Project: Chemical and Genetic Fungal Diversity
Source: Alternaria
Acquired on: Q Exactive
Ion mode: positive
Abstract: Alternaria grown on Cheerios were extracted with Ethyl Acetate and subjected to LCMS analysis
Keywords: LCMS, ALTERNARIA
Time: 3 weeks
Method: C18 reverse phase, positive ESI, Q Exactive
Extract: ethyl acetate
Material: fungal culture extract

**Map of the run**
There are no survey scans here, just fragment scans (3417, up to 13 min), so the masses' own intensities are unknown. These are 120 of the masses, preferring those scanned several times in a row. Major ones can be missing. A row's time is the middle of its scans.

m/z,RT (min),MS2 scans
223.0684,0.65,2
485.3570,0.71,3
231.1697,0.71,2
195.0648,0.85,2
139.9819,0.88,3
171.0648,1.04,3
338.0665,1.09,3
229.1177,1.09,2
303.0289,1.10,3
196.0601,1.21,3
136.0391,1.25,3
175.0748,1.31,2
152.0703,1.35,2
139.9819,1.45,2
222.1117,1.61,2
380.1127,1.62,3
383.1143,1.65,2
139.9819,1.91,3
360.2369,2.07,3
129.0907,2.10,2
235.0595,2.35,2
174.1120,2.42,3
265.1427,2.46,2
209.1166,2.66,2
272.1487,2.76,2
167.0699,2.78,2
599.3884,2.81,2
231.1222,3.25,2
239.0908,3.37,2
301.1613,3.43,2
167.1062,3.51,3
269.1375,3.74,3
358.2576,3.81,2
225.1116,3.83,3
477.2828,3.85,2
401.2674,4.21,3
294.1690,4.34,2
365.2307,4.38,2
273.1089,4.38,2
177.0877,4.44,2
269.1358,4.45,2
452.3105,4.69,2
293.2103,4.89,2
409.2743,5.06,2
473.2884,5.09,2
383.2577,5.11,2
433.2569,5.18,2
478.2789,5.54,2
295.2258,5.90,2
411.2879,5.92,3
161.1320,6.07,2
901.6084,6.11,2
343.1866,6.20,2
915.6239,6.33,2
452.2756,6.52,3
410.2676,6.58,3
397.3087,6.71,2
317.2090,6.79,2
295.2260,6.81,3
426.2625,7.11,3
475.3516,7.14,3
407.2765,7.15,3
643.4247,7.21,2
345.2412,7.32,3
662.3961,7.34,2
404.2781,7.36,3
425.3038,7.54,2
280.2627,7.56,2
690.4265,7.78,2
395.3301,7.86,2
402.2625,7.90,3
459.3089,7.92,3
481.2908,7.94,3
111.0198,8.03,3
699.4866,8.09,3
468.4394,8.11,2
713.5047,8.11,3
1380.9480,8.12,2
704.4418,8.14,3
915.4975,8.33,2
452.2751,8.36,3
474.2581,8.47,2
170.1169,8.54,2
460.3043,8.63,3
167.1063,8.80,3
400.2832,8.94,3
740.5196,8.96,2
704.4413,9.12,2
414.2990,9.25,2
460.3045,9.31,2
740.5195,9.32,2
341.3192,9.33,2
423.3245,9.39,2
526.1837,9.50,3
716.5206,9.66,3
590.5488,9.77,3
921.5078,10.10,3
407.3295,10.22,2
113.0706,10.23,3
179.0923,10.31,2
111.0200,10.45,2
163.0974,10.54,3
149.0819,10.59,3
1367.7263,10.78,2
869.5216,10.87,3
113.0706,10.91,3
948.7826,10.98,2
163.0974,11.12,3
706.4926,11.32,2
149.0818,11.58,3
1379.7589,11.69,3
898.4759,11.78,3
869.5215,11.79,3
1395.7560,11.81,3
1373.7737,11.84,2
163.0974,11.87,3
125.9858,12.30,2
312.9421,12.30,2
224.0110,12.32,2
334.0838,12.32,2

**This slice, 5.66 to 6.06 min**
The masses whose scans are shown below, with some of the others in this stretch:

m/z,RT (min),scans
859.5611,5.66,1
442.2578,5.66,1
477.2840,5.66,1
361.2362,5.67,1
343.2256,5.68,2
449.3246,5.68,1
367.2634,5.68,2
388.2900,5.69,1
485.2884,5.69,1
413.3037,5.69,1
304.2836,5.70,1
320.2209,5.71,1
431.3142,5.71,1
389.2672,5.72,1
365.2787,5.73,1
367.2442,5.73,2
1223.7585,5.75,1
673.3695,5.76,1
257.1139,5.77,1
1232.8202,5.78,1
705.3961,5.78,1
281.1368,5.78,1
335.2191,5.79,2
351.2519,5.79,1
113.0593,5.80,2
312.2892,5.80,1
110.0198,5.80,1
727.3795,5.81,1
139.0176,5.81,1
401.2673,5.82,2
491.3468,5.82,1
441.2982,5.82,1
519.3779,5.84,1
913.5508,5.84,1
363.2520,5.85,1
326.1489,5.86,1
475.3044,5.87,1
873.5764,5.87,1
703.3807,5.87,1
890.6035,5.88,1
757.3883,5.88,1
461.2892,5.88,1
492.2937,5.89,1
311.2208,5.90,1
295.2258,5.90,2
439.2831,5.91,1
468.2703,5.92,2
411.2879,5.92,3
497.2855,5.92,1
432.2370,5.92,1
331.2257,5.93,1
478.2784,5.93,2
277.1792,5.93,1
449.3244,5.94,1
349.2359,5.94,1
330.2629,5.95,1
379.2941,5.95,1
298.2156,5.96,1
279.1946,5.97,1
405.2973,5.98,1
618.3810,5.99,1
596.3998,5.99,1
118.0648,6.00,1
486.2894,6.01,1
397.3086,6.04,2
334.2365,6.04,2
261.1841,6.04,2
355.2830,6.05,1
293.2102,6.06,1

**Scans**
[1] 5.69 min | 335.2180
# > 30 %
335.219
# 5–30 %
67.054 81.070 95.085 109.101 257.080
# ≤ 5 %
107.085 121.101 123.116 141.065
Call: Likely formula C18H32O4 ([M+Na]+, ion C18H32NaO4+).
Annotated peaks:
67.054 C5H7+
81.070 C6H9+
95.085 C7H11+
107.085 C8H11+
109.101 C8H13+
123.116 C9H15+
335.219 C18H32NaO4+ precursor

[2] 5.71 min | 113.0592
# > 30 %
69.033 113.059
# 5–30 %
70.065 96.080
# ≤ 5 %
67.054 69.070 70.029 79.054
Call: Small ions: 79.054 C6H7+, 70.029 C3H4NO+, 69.033 C4H5O+.

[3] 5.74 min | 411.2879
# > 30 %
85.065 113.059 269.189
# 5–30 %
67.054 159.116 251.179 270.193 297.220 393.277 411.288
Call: Ion formula C27H39O3+; adduct and structure open.
Annotated peaks:
67.054 C5H7+
85.065 C5H9O+
113.059 C6H9O2+
159.116 C12H15+
251.179 C19H23+
269.189 C19H25O+
297.220 C21H29O+
393.277 C27H37O2+
411.288 C27H39O3+ precursor

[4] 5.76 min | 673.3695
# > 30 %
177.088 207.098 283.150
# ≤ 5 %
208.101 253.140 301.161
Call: Tentative formulas, best first: C39H54NaO8+, score 0.31.

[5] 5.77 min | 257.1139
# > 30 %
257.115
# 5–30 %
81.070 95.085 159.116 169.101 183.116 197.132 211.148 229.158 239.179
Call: Tentative composition C14H18NaO3+.
Annotated peaks:
81.070 C6H9+
95.085 C7H11+
159.116 C12H15+
169.101 C13H13+
183.116 C14H15+
257.115 C14H18NaO3+ precursor

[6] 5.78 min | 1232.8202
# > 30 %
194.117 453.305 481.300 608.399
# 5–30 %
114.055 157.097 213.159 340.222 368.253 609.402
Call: Likely formula C31H53N5O7 ([2M+NH4]+, ion C62H110N11O14+). Class: Peptidomimetics. Another ion of the same compound would help confirm this.
Annotated peaks:
114.055 C5H8NO2+
157.097 C7H13N2O2+
194.117 C11H16NO2+
213.159 C11H21N2O2+
340.222 C17H30N3O4+

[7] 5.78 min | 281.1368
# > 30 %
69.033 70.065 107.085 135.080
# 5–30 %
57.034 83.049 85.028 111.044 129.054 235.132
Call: Precursor loses CH2O2 to 235.132, C6H10O4 to 135.080. Small ions: 135.080 C9H11O+, 129.054 C6H9O3+, 111.044 C6H7O2+, 107.085 C8H11+, 85.028 C4H5O2+, 83.049 C5H7O+, 70.065 C4H8N+, 69.033 C4H5O+, 57.034 C3H5O+.

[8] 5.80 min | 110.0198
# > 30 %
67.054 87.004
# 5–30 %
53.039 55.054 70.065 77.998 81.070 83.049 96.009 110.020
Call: Unassigned.

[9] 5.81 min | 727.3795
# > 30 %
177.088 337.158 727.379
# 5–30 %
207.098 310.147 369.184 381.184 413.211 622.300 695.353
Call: Tentative composition C27H52N12NaO10+.
Possible structures for C27H52N12O10 [M+Na]+ (probability):
COCN(COC)c1nc(N(COC)COC)nc(N(COC)CN(COC)c2nc(N(COC)COC)nc(N(COC)COC)n2)n1 46%
something else 54%
Annotated peaks:
310.147 C11H21N5NaO4+
622.300 C23H41N11NaO8+
695.353 C26H48N12NaO9+
727.379 C27H52N12NaO10+ precursor

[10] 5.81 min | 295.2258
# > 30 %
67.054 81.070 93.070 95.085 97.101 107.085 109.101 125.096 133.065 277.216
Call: Ion formula C18H31O3+; adduct and structure open.
Annotated peaks:
67.054 C5H7+
81.070 C6H9+
93.070 C7H9+
95.085 C7H11+
97.101 C7H13+
107.085 C8H11+
109.101 C8H13+
125.096 C8H13O+
133.065 C9H9O+
277.216 C18H29O2+

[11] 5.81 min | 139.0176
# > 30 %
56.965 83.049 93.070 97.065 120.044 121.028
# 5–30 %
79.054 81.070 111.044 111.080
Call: Likely calcium adduct ion: CaC4H7N2O+. A better scan would help confirm this.

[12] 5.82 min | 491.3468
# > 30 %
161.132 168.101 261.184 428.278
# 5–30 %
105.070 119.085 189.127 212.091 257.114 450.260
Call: Tentative composition C28H47N2O5+.
Annotated peaks:
105.070 C8H9+
119.085 C9H11+
161.132 C12H17+
168.101 C9H14NO2+
189.127 C13H17O+
212.091 C10H14NO4+
261.184 C17H25O2+
428.278 C26H38NO4+

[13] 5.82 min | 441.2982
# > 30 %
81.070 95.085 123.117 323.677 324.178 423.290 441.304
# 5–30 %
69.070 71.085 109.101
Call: Small ions: 123.117 C9H15+, 109.101 C8H13+, 95.085 C7H11+, 81.070 C6H9+, 71.085 C5H11+, 69.070 C5H9+.

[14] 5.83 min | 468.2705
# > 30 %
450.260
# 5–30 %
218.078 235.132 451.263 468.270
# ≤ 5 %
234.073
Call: Likely formula C26H39NO5 ([M+Na]+, ion C26H39NNaO5+).
Annotated peaks:
218.078 C10H13NNaO3+
234.073 C10H13NNaO4+
235.132 C14H19O3+
450.260 C26H37NNaO4+
468.270 C26H39NNaO5+ precursor

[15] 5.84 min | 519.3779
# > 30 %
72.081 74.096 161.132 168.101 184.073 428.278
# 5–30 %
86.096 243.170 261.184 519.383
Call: Small ions: 161.132 C12H17+, 86.096 C5H12N+, 74.096 C4H12N+, 72.081 C4H10N+.

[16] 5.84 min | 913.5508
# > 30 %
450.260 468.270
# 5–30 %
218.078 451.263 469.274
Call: Tentative composition C52H78N2NaO10+.
Annotated peaks:
218.078 C10H13NNaO3+
450.260 C26H37NNaO4+
468.270 C26H39NNaO5+

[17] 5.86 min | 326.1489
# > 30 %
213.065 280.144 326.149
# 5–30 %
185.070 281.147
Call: Likely formula C18H19N3O3 ([M+H]+, ion C18H20N3O3+).
Possible structures for C18H19N3O3 [M+H]+ (probability):
CCC(C)C(NC(=O)c1cc2c(cn1)[nH]c1ccccc12)C(=O)O 5%
CC(C)CC(NC(=O)c1nccc2c1[nH]c1ccccc12)C(=O)O (in silico) 4%
CC(C)CC(NC(=O)c1cc2c(cn1)[nH]c1ccccc12)C(=O)O 3%
something else 88%
Annotated peaks:
185.070 C11H9N2O+
213.065 C12H9N2O2+
280.144 C17H18N3O+
326.149 C18H20N3O3+ precursor

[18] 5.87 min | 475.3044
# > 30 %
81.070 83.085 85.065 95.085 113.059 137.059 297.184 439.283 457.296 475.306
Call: Tentative composition C28H43O6+. A better scan would help confirm this.
Annotated peaks:
81.070 C6H9+
83.085 C6H11+
85.065 C5H9O+
95.085 C7H11+
113.059 C6H9O2+
137.059 C8H9O2+
297.184 C20H25O2+
439.283 C28H39O4+
475.306 C28H43O6+ precursor

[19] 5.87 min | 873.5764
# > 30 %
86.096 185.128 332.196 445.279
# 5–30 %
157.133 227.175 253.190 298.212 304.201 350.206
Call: Small ions: 157.133 C8H17N2O+, 86.096 C5H12N+.

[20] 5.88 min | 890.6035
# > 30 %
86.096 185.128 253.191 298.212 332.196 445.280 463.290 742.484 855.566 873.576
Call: Precursor loses NH3 to 873.576, H2O + NH3 to 855.566. Small ions: 86.096 C5H12N+.

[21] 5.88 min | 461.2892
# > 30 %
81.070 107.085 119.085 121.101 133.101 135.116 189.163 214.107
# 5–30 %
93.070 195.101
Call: Likely formula C27H40O6 ([M+H]+, ion C27H41O6+).
Annotated peaks:
81.070 C6H9+
93.070 C7H9+
107.085 C8H11+
119.085 C9H11+
133.101 C10H13+
135.116 C10H15+
189.163 C14H21+
195.101 C11H15O3+

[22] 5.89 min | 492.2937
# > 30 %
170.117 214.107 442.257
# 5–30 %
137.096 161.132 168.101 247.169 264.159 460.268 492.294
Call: Likely formula C27H41NO7 ([M+H]+, ion C27H42NO7+).
Annotated peaks:
137.096 C9H13O+
161.132 C12H17+
168.101 C9H14NO2+
170.117 C9H16NO2+
214.107 C10H16NO4+
247.169 C16H23O2+
264.159 C15H22NO3+
442.257 C26H36NO5+
460.268 C26H38NO6+
492.294 C27H42NO7+ precursor

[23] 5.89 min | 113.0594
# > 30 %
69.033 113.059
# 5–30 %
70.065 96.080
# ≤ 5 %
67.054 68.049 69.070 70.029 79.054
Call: Small ions: 79.054 C6H7+, 69.033 C4H5O+, 67.054 C5H7+.

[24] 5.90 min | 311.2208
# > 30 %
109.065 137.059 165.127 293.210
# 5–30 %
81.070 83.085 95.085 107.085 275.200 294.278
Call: Ion formula C18H31O4+; adduct and structure open.
Annotated peaks:
81.070 C6H9+
83.085 C6H11+
95.085 C7H11+
107.085 C8H11+
109.065 C7H9O+
137.059 C8H9O2+
165.127 C11H17O+
275.200 C18H27O2+
293.210 C18H29O3+

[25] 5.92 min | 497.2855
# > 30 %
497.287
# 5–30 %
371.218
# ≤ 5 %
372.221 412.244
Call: Likely formula C28H42O6 ([M+Na]+, ion C28H42NaO6+).
Annotated peaks:
371.218 C21H32NaO4+
497.287 C28H42NaO6+ precursor

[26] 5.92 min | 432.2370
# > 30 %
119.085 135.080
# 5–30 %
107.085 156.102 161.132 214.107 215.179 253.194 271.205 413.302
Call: Tentative composition C24H34NO6+.
Annotated peaks:
107.085 C8H11+
119.085 C9H11+
135.080 C9H11O+
156.102 C8H14NO2+
161.132 C12H17+
214.107 C10H16NO4+
215.179 C16H23+
253.194 C19H25+
271.205 C19H27O+

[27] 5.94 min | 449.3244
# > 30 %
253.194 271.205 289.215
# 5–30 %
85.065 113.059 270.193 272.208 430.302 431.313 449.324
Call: Likely formula C27H44O5 ([M+H]+, ion C27H45O5+). Class: Steroids and steroid derivatives.
Annotated peaks:
85.065 C5H9O+
113.059 C6H9O2+
271.205 C19H27O+
289.215 C19H29O2+
431.313 C27H43O4+
449.324 C27H45O5+ precursor

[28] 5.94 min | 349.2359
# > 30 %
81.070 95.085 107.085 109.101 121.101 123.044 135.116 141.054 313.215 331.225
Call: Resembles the [M+H-2H2O]+ spectrum of FA 18:2;O3 (m/z 293.2111); the precursor differs by +C3H4O. 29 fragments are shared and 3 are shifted. Ion formula C21H33O4+. The formula is firmer than the structure.
Annotated peaks:
81.070 C6H9+
95.085 C7H11+
107.085 C8H11+
109.101 C8H13+
135.116 C10H15+
313.215 C21H29O2+
331.225 C21H31O3+

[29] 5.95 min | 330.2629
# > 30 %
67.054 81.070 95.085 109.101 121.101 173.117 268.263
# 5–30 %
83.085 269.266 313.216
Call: Ion formula C18H36NO4+; adduct and structure open.
Annotated peaks:
67.054 C5H7+
81.070 C6H9+
83.085 C6H11+
95.085 C7H11+
109.101 C8H13+
173.117 C9H17O3+
268.263 C17H34NO+

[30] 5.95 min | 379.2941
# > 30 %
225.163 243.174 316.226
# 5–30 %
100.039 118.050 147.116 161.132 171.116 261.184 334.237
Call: Precursor loses C2H7N to 334.237. Small ions: 171.116 C13H15+, 161.132 C12H17+, 147.116 C11H15+, 118.050 C4H8NO3+, 100.039 C4H6NO2+. Tentative formulas, best first: C22H39N2O3+, score 0.14.

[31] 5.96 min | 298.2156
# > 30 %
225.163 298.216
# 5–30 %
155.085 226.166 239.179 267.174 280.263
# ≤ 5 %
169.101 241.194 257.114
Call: Tentative composition C20H28NO+.
Annotated peaks:
155.085 C12H11+
169.101 C13H13+
225.163 C17H21+
239.179 C18H23+
241.194 C18H25+
267.174 C19H23O+
298.216 C20H28NO+ precursor

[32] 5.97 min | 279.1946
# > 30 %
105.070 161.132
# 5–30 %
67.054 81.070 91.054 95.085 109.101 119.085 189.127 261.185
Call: Ion formula C17H27O3+; adduct and structure open.
Annotated peaks:
67.054 C5H7+
81.070 C6H9+
91.054 C7H7+
95.085 C7H11+
105.070 C8H9+
109.101 C8H13+
119.085 C9H11+
161.132 C12H17+
189.127 C13H17O+
261.185 C17H25O2+

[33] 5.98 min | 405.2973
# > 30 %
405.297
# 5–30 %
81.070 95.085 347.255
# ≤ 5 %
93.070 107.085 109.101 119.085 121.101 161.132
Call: Tentative composition C25H41O4+. Another ion of the same compound would help confirm this.
Annotated peaks:
81.070 C6H9+
93.070 C7H9+
95.085 C7H11+
107.085 C8H11+
109.101 C8H13+
119.085 C9H11+
161.132 C12H17+
405.297 C25H41O4+ precursor

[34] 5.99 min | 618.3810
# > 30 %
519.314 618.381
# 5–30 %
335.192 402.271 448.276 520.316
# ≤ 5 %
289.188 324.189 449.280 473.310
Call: Likely formula C30H53N5O7 ([M+Na]+, ion C30H53N5NaO7+).
Possible structures for C30H53N5O7 [M+Na]+ (probability):
Isariin B, CCCCCCC1CC(=O)NCC(=O)NC(C(C)C)C(=O)NC(CC(C)C)C(=O)NC(C)C(=O)NC(C(C)C)C(=O)O1 18%
CCCCC(C)C1CC(=O)NCC(=O)NC(C(C)C)C(=O)NC(CC(C)C)C(=O)NC(C)C(=O)NC(C(C)C)C(=O)O1 10%
something else 72%
Annotated peaks:
289.188 C15H26N2NaO2+
324.189 C14H27N3NaO4+
519.314 C25H44N4NaO6+
618.381 C30H53N5NaO7+ precursor

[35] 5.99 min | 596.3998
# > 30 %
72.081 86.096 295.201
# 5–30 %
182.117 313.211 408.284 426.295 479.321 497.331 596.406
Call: Elutes with scan 34, and the two masses fit one molecule, C30H53N5O7, as [M+Na]+ there and [M+H]+ here. [M+H]+ of C30H53N5O7; a weak lead is Isariin B, CCCCCCC1CC(=O)NCC(=O)NC(C(C)C)C(=O)NC(CC(C)C)C(=O)NC(C)C(=O)NC(C(C)C)C(=O)O1 or something close to it.
Possible structures for C30H53N5O7 [M+H]+ (probability):
Isariin B, CCCCCCC1CC(=O)NCC(=O)NC(C(C)C)C(=O)NC(CC(C)C)C(=O)NC(C)C(=O)NC(C(C)C)C(=O)O1 29%
CCCCC(C)C1CC(=O)NCC(=O)NC(C(C)C)C(=O)NC(CC(C)C)C(=O)NC(C)C(=O)NC(C(C)C)C(=O)O1 19%
something else 52%
Annotated peaks:
72.081 C4H10N+
86.096 C5H12N+
182.117 C10H16NO2+
295.201 C16H27N2O3+
313.211 C16H29N2O4+
408.284 C22H38N3O4+
426.295 C22H40N3O5+
479.321 C25H43N4O5+
497.331 C25H45N4O6+
596.406 C30H54N5O7+ precursor

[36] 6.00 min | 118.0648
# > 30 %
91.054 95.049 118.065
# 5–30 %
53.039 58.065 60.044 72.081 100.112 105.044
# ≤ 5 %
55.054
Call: Ion formula C8H8N+; adduct and structure open.

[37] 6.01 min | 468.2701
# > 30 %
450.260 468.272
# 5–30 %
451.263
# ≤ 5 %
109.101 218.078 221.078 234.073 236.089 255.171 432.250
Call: Likely formula C26H39NO5 ([M+Na]+, ion C26H39NNaO5+).
Annotated peaks:
109.101 C8H13+
218.078 C10H13NNaO3+
221.078 C10H14NaO4+
234.073 C10H13NNaO4+
236.089 C10H15NNaO4+
255.171 C16H24NaO+
450.260 C26H37NNaO4+
468.272 C26H39NNaO5+ precursor

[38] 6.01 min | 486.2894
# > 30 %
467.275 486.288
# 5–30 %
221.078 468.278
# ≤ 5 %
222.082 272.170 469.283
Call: Ion formula C29H41O6+; adduct and structure open. What was isolated is the M+1 isotope of that ion.

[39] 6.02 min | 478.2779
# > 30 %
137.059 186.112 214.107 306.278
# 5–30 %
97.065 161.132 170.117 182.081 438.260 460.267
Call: Tentative composition C26H40NO7+.
Annotated peaks:
97.065 C6H9O+
137.059 C8H9O2+
161.132 C12H17+
170.117 C9H16NO2+
182.081 C9H12NO3+
186.112 C9H16NO3+
214.107 C10H16NO4+
306.278 C20H36NO+
438.260 C24H38O7+•
460.267 C26H38NO6+

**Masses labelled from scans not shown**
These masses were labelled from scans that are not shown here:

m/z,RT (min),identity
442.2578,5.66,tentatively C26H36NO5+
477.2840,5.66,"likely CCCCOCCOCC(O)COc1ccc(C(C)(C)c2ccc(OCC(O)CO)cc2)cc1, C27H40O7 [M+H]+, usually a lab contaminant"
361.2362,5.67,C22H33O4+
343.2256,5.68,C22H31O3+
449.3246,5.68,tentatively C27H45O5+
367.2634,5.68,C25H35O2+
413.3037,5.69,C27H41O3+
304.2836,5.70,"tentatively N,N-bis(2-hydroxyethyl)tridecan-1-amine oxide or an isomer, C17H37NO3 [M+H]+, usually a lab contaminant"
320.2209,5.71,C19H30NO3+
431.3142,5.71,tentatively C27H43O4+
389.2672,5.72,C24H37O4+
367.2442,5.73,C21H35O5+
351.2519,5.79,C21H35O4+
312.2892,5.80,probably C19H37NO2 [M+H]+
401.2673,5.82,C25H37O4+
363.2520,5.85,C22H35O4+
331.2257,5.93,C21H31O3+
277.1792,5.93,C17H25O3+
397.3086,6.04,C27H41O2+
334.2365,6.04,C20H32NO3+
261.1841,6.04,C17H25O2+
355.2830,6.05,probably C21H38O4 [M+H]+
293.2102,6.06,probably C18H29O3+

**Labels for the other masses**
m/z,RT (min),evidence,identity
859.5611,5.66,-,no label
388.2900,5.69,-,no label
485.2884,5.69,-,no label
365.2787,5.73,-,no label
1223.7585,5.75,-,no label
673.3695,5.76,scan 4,no label
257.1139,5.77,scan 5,tentatively C14H18NaO3+
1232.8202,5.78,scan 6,probably C31H53N5O7 [2M+NH4]+
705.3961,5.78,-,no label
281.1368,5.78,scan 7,no label
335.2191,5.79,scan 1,probably C18H32O4 [M+Na]+
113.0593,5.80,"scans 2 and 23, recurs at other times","no label (perhaps background, or a peak's tail)"
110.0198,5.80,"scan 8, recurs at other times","no label (perhaps background, or a peak's tail)"
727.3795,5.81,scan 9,tentatively C27H52N12NaO10+
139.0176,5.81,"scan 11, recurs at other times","probably a calcium adduct ion (perhaps background, or a peak's tail)"
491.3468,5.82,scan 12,tentatively C28H47N2O5+
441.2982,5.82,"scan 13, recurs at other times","no label (perhaps background, or a peak's tail)"
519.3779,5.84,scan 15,no label
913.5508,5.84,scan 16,tentatively C52H78N2NaO10+
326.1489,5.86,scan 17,probably C18H19N3O3 [M+H]+
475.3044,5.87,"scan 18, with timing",probably [M+H]+ of the molecule that gives 497.2855 (C28H42O6)
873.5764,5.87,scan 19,no label
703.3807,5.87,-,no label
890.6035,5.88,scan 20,no label
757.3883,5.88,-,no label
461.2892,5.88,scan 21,probably C27H40O6 [M+H]+
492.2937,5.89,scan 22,probably C27H41NO7 [M+H]+
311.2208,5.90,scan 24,C18H31O4+
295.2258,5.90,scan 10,C18H31O3+
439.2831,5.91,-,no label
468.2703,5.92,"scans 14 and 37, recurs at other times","probably C26H39NO5 [M+Na]+ (perhaps background, or a peak's tail)"
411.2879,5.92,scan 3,C27H39O3+
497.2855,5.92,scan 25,probably C28H42O6 [M+Na]+
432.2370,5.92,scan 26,tentatively C24H34NO6+
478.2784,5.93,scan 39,tentatively C26H40NO7+
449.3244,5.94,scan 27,probably C27H44O5 [M+H]+
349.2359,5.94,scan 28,C21H33O4+
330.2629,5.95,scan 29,C18H36NO4+
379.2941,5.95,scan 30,no label
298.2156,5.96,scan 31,tentatively C20H28NO+
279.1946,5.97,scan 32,C17H27O3+
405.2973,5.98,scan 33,tentatively C25H41O4+
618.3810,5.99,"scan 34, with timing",probably [M+Na]+ of the molecule that gives 596.3998 (tentatively Isariin B or an isomer)
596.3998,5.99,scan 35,"tentatively Isariin B or an isomer, C30H53N5O7 [M+H]+"
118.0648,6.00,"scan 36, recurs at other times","probably C8H8N+ (perhaps background, or a peak's tail)"
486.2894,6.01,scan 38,perhaps an isotope peak of C29H41O6+

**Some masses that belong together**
- At 5.92 min, 2 masses probably come from one molecule, C28H42O6: 497.2855 [M+Na]+ and 475.3044 [M+H]+.
- At 5.99 min, 2 masses probably come from one molecule, tentatively Isariin B or an isomer (C30H53N5O7): 596.3998 [M+H]+ and 618.3810 [M+Na]+.